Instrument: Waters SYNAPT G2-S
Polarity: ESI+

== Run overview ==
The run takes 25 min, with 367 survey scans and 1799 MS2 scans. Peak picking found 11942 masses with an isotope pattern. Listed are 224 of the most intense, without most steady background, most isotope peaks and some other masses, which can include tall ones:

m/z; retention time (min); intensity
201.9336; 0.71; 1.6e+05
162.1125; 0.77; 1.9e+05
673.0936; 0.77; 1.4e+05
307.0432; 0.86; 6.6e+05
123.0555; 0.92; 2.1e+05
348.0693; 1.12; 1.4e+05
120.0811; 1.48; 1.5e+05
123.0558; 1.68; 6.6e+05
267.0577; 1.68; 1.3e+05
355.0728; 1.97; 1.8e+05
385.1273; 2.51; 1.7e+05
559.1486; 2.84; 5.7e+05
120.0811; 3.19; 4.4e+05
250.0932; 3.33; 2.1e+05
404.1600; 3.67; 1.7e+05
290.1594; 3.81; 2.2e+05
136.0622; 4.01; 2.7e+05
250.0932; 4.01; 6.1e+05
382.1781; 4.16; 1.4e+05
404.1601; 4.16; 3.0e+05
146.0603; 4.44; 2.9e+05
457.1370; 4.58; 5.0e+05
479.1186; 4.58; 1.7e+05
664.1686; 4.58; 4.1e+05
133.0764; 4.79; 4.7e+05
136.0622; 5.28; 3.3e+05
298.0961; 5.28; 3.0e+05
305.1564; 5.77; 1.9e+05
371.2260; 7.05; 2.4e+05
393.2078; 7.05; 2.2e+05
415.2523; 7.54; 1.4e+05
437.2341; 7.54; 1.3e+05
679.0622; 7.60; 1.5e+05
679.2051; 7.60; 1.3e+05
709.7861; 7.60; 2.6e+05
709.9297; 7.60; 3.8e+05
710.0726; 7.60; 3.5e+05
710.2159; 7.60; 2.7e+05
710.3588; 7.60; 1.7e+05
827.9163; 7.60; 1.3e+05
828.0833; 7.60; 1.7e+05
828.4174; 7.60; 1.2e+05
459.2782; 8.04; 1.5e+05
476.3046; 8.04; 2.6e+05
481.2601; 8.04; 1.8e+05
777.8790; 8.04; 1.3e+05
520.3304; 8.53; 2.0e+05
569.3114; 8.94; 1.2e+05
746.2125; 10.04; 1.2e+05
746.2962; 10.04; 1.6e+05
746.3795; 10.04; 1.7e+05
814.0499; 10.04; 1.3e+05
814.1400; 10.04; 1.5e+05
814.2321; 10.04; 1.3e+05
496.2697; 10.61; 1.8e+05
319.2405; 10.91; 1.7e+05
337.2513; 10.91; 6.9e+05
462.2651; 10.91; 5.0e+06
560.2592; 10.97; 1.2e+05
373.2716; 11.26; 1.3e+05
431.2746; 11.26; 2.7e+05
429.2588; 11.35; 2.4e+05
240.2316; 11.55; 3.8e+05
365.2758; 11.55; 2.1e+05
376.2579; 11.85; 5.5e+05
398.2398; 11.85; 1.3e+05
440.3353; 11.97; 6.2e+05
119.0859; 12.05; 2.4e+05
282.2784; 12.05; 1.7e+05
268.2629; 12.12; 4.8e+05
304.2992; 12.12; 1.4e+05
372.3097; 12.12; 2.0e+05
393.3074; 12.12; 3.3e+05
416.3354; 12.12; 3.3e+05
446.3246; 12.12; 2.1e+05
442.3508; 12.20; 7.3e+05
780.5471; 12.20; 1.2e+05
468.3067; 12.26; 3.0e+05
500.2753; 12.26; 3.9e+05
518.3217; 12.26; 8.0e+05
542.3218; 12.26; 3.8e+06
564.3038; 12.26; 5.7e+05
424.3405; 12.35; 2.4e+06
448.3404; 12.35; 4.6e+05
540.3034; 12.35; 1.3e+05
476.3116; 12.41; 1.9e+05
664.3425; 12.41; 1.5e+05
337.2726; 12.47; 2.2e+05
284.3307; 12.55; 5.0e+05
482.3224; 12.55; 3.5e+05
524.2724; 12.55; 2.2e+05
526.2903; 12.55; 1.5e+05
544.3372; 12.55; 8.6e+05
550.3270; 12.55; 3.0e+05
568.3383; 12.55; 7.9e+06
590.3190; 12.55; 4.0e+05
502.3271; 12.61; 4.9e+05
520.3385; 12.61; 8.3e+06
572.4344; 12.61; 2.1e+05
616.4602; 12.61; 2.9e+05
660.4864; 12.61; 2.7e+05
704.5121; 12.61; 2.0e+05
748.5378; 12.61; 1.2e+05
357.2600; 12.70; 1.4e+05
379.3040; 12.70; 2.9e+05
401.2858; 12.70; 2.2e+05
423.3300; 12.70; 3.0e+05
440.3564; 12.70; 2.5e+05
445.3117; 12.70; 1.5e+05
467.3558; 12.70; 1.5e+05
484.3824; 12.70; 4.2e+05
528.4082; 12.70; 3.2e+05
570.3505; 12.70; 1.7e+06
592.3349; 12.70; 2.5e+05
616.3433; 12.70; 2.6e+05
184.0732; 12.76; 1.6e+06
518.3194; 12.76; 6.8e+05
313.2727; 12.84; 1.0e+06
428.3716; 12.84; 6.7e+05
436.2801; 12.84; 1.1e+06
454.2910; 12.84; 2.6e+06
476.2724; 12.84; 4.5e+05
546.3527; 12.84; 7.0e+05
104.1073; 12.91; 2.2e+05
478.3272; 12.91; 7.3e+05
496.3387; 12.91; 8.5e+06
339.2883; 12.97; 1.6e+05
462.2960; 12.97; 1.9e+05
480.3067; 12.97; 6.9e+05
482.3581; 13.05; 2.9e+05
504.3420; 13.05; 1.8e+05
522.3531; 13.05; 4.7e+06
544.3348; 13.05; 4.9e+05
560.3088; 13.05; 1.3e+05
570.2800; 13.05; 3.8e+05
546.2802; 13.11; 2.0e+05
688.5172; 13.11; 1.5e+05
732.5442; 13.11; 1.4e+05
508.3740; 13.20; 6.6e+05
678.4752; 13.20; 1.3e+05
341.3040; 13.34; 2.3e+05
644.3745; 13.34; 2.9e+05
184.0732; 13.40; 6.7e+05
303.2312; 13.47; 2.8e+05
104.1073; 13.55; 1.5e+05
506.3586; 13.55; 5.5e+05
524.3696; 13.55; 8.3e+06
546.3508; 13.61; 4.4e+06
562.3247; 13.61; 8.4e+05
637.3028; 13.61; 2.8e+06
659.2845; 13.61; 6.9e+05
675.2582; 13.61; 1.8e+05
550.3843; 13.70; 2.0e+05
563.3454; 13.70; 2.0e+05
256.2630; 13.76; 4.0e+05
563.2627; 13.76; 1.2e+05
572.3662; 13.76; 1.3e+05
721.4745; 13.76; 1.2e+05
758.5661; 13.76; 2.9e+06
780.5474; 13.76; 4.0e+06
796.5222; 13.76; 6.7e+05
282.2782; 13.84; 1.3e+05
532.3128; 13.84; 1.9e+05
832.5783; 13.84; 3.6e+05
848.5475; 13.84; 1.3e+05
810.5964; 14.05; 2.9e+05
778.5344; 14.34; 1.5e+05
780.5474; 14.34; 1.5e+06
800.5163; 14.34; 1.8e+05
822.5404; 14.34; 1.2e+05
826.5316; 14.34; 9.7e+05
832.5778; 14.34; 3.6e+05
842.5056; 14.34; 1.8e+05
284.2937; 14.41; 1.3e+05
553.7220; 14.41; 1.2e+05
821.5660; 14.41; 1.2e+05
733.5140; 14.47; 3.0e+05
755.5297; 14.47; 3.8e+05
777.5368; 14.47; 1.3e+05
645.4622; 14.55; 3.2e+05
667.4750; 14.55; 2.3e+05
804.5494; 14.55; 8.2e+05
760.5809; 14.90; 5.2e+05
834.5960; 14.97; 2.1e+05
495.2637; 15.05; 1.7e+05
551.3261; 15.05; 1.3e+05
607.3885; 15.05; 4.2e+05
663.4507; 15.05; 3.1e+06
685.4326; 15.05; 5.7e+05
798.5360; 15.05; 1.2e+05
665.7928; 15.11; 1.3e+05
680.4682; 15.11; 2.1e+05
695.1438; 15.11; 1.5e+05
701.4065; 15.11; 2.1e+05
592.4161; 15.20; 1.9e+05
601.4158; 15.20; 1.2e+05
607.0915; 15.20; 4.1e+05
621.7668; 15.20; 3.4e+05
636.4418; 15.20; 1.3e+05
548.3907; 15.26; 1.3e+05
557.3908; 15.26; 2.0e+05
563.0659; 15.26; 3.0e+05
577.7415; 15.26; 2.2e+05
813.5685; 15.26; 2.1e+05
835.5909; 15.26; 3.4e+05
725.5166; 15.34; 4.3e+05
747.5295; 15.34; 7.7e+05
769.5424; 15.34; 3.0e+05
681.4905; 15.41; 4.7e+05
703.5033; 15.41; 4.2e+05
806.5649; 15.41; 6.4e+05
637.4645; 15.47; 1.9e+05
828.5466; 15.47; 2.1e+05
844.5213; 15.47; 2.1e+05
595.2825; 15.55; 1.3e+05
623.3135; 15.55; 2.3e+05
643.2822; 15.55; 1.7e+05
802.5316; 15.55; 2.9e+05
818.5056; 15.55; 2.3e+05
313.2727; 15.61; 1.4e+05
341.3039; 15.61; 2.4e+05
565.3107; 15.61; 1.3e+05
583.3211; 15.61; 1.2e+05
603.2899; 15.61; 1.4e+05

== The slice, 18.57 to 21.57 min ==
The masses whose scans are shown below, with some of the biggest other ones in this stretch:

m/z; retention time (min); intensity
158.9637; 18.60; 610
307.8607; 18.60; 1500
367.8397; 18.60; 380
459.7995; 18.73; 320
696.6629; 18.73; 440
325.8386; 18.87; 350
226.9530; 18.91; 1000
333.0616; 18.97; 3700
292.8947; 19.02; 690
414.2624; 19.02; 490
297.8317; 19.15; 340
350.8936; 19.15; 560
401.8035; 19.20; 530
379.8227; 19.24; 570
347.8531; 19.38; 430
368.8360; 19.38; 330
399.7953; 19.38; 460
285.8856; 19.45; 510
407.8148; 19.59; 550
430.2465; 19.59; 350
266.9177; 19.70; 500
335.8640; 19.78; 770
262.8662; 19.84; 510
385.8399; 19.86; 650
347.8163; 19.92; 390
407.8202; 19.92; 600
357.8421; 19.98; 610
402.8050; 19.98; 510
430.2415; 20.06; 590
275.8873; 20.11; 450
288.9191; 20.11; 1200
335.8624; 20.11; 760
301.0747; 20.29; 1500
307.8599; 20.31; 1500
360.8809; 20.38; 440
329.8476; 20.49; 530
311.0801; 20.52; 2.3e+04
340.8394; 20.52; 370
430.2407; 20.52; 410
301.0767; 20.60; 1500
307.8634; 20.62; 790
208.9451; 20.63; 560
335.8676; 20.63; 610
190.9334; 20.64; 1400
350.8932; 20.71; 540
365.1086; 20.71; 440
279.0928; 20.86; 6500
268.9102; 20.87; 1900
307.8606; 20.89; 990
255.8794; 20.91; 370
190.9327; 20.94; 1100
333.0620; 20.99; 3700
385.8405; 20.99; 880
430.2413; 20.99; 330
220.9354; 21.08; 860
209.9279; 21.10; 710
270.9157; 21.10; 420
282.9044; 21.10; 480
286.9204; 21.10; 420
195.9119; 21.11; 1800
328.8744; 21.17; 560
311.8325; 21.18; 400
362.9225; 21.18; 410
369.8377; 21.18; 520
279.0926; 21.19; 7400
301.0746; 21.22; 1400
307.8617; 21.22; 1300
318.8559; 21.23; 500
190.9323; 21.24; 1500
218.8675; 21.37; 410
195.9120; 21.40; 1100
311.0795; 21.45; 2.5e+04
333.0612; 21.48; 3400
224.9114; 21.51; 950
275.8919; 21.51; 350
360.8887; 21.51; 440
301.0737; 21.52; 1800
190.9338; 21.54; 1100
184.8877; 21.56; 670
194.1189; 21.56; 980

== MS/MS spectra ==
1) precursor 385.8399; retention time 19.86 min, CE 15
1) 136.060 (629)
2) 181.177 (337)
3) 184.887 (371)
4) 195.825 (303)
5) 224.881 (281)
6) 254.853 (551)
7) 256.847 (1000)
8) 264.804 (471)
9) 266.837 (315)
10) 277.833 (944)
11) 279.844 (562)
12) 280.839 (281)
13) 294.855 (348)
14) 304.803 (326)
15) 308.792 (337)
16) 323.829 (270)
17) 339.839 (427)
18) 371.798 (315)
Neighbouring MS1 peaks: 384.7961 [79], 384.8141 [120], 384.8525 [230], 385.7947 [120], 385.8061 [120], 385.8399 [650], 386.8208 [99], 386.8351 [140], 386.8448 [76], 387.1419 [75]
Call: Losses from the precursor: CH2O2 to 339.839. The spectrum may be mixed.

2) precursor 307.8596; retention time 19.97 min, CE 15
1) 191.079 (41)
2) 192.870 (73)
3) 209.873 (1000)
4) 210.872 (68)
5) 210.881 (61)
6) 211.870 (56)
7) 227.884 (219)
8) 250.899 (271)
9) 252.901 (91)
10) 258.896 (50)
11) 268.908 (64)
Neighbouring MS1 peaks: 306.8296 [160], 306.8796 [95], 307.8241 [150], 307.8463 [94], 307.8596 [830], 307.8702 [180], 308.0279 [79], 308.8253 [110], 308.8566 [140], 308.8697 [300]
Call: Reads as inorganic or metal-containing ion. A better scan would help confirm this. The spectrum may be mixed.

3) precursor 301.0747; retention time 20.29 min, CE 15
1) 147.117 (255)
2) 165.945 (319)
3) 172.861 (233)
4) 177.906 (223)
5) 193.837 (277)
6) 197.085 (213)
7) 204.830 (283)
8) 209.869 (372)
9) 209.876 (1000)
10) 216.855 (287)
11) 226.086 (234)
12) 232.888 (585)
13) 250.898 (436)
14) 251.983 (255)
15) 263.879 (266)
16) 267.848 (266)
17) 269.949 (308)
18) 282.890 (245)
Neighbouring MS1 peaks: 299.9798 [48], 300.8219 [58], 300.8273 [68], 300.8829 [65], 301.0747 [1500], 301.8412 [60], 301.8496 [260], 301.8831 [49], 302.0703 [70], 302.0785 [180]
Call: Ion formula C18H15NaOP+; adduct and structure open. This ion alone may not settle the call. Some main peaks are unassigned, so the spectrum may be mixed.

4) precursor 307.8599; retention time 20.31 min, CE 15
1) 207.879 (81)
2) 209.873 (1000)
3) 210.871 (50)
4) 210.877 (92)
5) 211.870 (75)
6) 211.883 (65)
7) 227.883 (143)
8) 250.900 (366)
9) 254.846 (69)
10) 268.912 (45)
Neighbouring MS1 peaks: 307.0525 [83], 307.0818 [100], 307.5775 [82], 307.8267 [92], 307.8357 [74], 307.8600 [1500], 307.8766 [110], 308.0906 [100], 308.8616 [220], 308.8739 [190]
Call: Reads as inorganic or metal-containing ion.

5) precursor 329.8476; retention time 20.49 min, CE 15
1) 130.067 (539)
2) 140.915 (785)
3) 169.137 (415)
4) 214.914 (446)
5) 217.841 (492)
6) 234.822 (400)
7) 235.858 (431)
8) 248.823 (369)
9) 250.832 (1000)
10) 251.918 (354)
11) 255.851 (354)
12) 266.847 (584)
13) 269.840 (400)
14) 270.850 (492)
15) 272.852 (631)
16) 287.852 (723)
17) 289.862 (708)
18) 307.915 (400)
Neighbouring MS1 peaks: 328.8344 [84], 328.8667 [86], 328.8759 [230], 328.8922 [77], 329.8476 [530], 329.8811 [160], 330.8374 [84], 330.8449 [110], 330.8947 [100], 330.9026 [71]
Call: Losses from the precursor: C2H2O3 to 255.851. The spectrum may be mixed.

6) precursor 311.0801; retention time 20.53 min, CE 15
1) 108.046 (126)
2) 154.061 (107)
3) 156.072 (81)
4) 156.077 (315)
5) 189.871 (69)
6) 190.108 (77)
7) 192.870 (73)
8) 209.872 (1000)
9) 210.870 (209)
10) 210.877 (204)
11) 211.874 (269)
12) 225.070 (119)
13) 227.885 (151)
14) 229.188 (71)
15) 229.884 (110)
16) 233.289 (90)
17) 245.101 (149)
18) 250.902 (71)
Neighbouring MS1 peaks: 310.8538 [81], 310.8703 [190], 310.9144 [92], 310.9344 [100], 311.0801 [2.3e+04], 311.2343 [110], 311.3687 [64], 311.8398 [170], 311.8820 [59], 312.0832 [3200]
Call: Ion formula probably C12H15N4O4S+. Some main peaks are unassigned, so the spectrum may be mixed.

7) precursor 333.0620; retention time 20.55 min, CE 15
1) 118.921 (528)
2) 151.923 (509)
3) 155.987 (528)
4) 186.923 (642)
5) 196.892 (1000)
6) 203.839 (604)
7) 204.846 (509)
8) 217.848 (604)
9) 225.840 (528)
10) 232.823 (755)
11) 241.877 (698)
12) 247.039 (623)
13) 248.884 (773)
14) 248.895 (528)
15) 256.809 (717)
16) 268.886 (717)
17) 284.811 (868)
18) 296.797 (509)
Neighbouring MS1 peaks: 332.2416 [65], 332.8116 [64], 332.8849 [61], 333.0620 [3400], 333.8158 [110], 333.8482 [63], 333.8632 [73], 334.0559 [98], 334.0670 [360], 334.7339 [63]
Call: Ion formula probably C12H14N4NaO4S+. This ion alone may not settle the call. Some main peaks are unassigned, so the spectrum may be mixed.

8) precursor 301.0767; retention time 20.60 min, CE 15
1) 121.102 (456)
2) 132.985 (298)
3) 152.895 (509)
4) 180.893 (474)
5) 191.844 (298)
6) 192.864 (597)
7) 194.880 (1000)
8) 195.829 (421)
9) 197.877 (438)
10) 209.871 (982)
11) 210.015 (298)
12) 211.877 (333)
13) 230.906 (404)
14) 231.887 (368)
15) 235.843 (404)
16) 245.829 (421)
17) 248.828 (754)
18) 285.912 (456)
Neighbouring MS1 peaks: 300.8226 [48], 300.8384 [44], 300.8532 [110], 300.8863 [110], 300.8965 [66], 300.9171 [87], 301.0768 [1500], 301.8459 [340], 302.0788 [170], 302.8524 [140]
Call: Losses from the precursor: C3H9NO2 to 210.015. By mass alone: 121.102 C9H13+.

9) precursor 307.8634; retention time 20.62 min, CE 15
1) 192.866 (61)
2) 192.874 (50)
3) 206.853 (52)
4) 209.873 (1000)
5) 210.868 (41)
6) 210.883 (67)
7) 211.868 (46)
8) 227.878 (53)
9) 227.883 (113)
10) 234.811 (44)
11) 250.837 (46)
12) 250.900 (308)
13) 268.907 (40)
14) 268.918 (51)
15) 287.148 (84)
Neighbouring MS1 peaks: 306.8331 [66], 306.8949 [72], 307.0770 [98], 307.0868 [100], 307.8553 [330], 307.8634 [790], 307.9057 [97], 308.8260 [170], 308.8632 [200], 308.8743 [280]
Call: Reads as inorganic or metal-containing ion. A better scan would help confirm this. The spectrum may be mixed.

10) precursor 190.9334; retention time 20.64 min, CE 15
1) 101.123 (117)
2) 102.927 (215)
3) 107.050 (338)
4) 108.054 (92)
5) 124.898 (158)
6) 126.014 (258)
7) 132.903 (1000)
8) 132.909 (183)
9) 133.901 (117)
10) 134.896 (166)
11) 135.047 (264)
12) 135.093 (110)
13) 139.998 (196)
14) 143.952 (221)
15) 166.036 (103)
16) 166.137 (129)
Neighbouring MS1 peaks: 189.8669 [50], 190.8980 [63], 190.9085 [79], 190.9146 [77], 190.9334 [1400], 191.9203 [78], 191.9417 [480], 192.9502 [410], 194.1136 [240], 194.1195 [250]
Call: Reads as inorganic or metal-containing ion. A better scan would help confirm this.

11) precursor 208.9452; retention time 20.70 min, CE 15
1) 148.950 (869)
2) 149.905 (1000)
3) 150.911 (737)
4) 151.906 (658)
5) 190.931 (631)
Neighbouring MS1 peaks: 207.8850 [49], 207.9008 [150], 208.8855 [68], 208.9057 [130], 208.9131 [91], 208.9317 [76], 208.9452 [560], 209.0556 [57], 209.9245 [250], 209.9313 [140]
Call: Reads as inorganic or metal-containing ion. A better scan would help confirm this. The spectrum may be mixed.

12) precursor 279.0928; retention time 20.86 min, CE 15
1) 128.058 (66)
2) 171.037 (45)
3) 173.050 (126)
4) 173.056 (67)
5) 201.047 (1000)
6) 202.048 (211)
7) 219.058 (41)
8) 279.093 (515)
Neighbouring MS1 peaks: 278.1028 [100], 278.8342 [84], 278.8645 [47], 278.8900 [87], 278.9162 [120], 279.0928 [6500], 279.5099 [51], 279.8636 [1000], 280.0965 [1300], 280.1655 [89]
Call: [M+H]+ of C18H15OP; best candidate, uncertain: Triphenylphosphine oxide, O=P(c1ccccc1)(c1ccccc1)c1ccccc1. Class: Benzene and substituted derivatives. A better scan would help confirm this.
Peak assignments: 279.093 = precursor; 201.047 = C12H10OP+ loss of C6H6
Chance of each structure for C18H15OP [M+H]+: Triphenylphosphine oxide, O=P(c1ccccc1)(c1ccccc1)c1ccccc1 (0.67); other (0.33)

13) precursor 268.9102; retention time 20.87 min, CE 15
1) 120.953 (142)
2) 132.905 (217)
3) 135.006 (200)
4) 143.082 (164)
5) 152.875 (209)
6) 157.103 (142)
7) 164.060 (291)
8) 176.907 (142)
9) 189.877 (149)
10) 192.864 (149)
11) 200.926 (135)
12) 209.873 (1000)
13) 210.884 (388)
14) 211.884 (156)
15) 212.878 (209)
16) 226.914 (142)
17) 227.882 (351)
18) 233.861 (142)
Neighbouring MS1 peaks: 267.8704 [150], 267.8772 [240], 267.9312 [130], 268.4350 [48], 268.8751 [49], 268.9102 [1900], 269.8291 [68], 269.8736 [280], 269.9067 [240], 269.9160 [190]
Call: Unassigned.

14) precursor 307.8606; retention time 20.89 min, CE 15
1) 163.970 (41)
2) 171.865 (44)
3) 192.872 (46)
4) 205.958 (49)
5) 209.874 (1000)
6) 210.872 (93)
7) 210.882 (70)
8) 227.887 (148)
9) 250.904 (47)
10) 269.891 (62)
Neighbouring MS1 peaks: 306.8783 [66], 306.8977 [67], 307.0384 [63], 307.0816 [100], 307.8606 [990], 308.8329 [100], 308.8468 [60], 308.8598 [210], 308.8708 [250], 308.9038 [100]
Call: Reads as inorganic or metal-containing ion. A better scan would help confirm this.

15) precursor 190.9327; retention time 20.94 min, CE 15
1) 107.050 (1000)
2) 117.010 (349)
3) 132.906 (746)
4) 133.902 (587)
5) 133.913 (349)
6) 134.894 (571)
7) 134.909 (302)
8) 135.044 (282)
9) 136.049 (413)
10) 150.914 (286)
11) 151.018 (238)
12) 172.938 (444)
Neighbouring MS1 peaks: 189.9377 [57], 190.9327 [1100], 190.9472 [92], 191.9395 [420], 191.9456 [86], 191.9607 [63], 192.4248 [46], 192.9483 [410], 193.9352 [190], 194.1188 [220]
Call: Reads as inorganic or metal-containing ion. A better scan would help confirm this.

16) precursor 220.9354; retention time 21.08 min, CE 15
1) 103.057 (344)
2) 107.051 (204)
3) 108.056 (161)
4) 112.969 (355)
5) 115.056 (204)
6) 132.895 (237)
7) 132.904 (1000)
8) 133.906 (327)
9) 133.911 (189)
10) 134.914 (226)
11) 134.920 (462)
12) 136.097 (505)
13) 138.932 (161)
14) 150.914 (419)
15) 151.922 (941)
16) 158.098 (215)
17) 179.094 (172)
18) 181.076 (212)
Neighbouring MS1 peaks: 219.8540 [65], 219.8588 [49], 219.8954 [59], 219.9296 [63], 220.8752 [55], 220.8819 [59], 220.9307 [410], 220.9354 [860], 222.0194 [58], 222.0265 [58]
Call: Unknown.

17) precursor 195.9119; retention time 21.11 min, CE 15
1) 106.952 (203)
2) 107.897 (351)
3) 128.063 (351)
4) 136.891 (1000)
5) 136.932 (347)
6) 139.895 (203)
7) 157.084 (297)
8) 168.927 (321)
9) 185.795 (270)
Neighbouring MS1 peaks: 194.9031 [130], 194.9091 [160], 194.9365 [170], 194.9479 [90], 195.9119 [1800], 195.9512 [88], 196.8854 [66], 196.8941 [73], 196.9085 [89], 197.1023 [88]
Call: Ion formula probably C6HCl2KN+. A better scan would help confirm this. Some main peaks are unassigned, so the spectrum may be mixed.

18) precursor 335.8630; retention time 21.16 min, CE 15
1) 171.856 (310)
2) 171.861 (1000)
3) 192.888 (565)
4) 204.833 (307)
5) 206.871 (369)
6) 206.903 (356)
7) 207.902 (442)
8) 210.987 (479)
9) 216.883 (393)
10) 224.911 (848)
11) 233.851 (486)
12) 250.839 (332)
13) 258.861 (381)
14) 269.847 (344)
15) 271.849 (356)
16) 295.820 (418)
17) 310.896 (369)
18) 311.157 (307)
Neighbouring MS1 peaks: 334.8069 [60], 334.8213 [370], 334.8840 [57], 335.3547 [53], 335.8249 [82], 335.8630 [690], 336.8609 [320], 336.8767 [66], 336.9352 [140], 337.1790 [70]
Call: Losses from the precursor: CH2O2 + H2O to 271.849.

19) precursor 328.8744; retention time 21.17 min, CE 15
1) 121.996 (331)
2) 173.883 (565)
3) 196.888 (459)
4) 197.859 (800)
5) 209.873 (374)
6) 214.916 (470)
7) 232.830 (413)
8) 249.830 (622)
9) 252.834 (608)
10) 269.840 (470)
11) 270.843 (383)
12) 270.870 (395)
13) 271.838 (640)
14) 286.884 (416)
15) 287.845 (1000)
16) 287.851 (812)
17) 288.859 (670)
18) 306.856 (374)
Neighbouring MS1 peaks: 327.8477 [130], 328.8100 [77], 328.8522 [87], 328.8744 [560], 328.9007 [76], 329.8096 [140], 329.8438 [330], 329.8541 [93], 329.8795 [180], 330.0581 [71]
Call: No annotation. The spectrum may be mixed.

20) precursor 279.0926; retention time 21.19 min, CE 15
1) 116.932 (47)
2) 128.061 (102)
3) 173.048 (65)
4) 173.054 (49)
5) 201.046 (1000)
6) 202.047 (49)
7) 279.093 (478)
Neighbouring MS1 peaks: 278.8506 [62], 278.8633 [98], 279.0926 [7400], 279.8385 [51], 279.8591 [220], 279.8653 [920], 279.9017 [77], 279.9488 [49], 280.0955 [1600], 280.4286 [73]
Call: [M+H]+ of C18H15OP; best candidate, uncertain: Triphenylphosphine oxide, O=P(c1ccccc1)(c1ccccc1)c1ccccc1. Class: Benzene and substituted derivatives. A better scan would help confirm this.
Peak assignments: 279.093 = precursor; 201.046 = C12H10OP+ loss of C6H6
Chance of each structure for C18H15OP [M+H]+: Triphenylphosphine oxide, O=P(c1ccccc1)(c1ccccc1)c1ccccc1 (0.58); other (0.42)

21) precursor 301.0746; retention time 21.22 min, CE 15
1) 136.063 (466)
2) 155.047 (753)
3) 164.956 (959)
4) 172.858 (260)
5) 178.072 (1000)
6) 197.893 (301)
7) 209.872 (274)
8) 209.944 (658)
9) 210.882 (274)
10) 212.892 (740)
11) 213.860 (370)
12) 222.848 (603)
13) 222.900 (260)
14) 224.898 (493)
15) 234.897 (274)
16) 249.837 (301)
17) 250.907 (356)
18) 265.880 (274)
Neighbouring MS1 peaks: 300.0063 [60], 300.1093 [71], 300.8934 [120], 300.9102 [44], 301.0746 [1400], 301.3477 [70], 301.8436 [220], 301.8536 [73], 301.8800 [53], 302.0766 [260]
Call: Ion formula probably C18H15NaOP+. This ion alone may not settle the call. Some main peaks are unassigned, so the spectrum may be mixed.

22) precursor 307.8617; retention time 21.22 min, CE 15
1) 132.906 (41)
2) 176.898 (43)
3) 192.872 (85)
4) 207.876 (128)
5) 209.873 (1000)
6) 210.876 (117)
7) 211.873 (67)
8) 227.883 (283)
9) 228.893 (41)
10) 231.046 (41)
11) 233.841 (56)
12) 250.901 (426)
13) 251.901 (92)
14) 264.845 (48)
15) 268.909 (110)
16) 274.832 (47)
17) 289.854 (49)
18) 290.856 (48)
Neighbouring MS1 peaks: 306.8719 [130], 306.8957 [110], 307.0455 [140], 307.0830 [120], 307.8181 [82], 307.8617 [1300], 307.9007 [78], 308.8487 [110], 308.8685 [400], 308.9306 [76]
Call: Reads as inorganic or metal-containing ion. A better scan would help confirm this.

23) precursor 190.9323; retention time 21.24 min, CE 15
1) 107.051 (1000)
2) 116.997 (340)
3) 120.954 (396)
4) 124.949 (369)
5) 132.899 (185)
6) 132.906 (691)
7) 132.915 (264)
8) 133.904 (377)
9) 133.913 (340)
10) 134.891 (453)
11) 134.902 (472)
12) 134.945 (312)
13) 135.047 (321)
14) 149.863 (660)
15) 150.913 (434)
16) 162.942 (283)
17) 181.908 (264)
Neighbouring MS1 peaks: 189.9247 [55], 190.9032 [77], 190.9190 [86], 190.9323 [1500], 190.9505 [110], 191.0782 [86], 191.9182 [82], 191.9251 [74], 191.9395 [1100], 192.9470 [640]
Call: Reads as inorganic or metal-containing ion. A better scan would help confirm this.

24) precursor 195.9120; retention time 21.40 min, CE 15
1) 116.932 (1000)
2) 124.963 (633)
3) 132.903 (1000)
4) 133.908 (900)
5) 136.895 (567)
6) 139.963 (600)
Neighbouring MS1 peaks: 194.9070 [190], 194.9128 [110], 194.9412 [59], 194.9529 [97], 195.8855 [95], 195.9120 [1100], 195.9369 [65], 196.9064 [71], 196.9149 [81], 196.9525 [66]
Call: Ion formula probably C6HCl2KN+. A better scan would help confirm this. Some main peaks are unassigned, so the spectrum may be mixed.

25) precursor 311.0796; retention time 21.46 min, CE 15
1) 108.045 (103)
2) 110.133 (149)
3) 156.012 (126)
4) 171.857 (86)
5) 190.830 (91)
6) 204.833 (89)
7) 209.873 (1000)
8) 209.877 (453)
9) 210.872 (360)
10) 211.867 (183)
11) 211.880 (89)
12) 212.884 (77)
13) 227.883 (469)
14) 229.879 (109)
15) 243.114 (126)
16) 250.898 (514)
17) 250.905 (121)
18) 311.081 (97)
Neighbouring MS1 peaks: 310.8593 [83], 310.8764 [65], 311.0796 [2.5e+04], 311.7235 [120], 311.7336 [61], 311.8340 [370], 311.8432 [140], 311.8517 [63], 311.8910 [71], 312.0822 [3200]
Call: Ion formula probably C12H15N4O4S+. A better scan would help confirm this. Some main peaks are unassigned, so the spectrum may be mixed.

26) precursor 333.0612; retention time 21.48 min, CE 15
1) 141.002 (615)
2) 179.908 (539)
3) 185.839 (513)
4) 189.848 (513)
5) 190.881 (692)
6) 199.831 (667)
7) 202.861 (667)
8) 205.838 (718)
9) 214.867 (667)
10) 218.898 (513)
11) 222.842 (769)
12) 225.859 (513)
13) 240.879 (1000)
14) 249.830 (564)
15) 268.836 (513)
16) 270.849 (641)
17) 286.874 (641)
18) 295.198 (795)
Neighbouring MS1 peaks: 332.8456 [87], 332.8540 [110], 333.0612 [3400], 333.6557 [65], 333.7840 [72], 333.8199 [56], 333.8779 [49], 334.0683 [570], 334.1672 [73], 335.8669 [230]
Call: Ion formula probably C12H14N4NaO4S+. This ion alone may not settle the call. Some main peaks are unassigned, so the spectrum may be mixed.

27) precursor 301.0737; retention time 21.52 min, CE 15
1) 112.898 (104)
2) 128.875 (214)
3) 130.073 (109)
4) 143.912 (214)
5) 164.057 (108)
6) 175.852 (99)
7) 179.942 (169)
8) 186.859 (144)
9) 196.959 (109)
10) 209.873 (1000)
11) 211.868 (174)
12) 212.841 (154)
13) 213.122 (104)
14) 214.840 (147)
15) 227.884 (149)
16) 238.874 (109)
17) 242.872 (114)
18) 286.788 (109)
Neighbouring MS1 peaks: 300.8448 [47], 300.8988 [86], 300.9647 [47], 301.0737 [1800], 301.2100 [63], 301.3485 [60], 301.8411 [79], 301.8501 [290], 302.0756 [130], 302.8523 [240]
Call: Ion formula C18H15NaOP+; adduct and structure open. This ion alone may not settle the call. Some main peaks are unassigned, so the spectrum may be mixed.

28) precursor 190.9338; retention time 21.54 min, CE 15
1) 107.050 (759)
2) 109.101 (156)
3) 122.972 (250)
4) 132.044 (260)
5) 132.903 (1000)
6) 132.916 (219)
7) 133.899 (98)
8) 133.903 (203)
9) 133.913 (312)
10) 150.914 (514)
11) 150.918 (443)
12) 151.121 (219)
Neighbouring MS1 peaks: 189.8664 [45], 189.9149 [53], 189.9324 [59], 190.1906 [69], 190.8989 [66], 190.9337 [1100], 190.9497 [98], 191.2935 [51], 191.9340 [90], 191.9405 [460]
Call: Reads as inorganic or metal-containing ion. A better scan would help confirm this.

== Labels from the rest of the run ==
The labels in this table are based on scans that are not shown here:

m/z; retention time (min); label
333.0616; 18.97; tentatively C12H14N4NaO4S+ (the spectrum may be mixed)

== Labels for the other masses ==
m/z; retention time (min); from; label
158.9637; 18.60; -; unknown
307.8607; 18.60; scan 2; probably an inorganic or metal-containing ion
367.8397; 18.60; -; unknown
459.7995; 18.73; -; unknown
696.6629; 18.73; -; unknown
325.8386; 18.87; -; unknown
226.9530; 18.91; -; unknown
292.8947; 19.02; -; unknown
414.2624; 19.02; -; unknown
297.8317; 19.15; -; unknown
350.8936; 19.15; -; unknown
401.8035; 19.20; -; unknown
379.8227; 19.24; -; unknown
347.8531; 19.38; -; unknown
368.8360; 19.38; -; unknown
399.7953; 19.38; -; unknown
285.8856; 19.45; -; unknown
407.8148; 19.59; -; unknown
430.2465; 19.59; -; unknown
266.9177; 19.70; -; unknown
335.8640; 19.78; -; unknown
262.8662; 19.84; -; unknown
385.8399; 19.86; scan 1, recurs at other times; unknown (perhaps background, or a peak's tail)
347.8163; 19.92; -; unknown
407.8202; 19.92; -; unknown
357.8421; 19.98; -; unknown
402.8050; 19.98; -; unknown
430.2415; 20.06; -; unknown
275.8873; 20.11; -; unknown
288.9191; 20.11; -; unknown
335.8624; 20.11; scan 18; unknown
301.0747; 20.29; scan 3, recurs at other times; probably C18H15NaOP+ (the spectrum may be mixed) (perhaps background, or a peak's tail)
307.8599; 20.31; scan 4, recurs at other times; probably an inorganic or metal-containing ion (perhaps background, or a peak's tail)
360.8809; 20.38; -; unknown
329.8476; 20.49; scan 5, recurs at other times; unknown (perhaps background, or a peak's tail)
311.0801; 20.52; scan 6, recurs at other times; tentatively C12H15N4O4S+ (the spectrum may be mixed) (perhaps background, or a peak's tail)
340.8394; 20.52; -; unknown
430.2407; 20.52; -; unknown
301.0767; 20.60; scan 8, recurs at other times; unknown (perhaps background, or a peak's tail)
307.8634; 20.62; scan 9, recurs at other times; probably an inorganic or metal-containing ion (perhaps background, or a peak's tail)
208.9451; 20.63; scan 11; probably an inorganic or metal-containing ion
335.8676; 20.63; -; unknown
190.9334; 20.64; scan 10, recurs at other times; probably an inorganic or metal-containing ion (perhaps background, or a peak's tail)
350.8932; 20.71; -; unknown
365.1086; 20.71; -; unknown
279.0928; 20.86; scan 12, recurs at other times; tentatively Triphenylphosphine oxide, C18H15OP [M+H]+, usually a lab contaminant (perhaps background, or a peak's tail)
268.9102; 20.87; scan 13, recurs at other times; unknown (perhaps background, or a peak's tail)
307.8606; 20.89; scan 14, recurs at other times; probably an inorganic or metal-containing ion (perhaps background, or a peak's tail)
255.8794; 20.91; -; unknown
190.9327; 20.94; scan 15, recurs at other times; probably an inorganic or metal-containing ion (perhaps background, or a peak's tail)
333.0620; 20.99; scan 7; tentatively C12H14N4NaO4S+ (the spectrum may be mixed)
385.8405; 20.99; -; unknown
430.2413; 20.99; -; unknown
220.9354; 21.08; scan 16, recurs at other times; unknown (perhaps background, or a peak's tail)
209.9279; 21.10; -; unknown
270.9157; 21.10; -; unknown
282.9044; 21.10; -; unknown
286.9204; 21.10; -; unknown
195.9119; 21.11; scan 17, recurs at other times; tentatively C6HCl2KN+ (the spectrum may be mixed) (perhaps background, or a peak's tail)
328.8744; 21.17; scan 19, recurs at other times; unknown (perhaps background, or a peak's tail)
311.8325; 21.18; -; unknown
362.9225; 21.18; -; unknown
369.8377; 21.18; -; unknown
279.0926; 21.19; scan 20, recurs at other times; tentatively Triphenylphosphine oxide, C18H15OP [M+H]+, usually a lab contaminant (perhaps background, or a peak's tail)
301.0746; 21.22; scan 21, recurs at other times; tentatively C18H15NaOP+ (the spectrum may be mixed) (perhaps background, or a peak's tail)
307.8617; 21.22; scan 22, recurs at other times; probably an inorganic or metal-containing ion (perhaps background, or a peak's tail)
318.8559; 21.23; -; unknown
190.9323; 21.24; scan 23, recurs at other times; probably an inorganic or metal-containing ion (perhaps background, or a peak's tail)
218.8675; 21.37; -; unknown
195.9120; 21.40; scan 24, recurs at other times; tentatively C6HCl2KN+ (the spectrum may be mixed) (perhaps background, or a peak's tail)
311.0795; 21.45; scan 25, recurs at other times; tentatively C12H15N4O4S+ (the spectrum may be mixed) (perhaps background, or a peak's tail)
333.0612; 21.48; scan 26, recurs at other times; tentatively C12H14N4NaO4S+ (the spectrum may be mixed) (perhaps background, or a peak's tail)
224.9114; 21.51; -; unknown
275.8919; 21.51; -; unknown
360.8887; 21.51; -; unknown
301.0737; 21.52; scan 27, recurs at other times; probably C18H15NaOP+ (the spectrum may be mixed) (perhaps background, or a peak's tail)
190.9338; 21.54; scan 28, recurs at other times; probably an inorganic or metal-containing ion (perhaps background, or a peak's tail)
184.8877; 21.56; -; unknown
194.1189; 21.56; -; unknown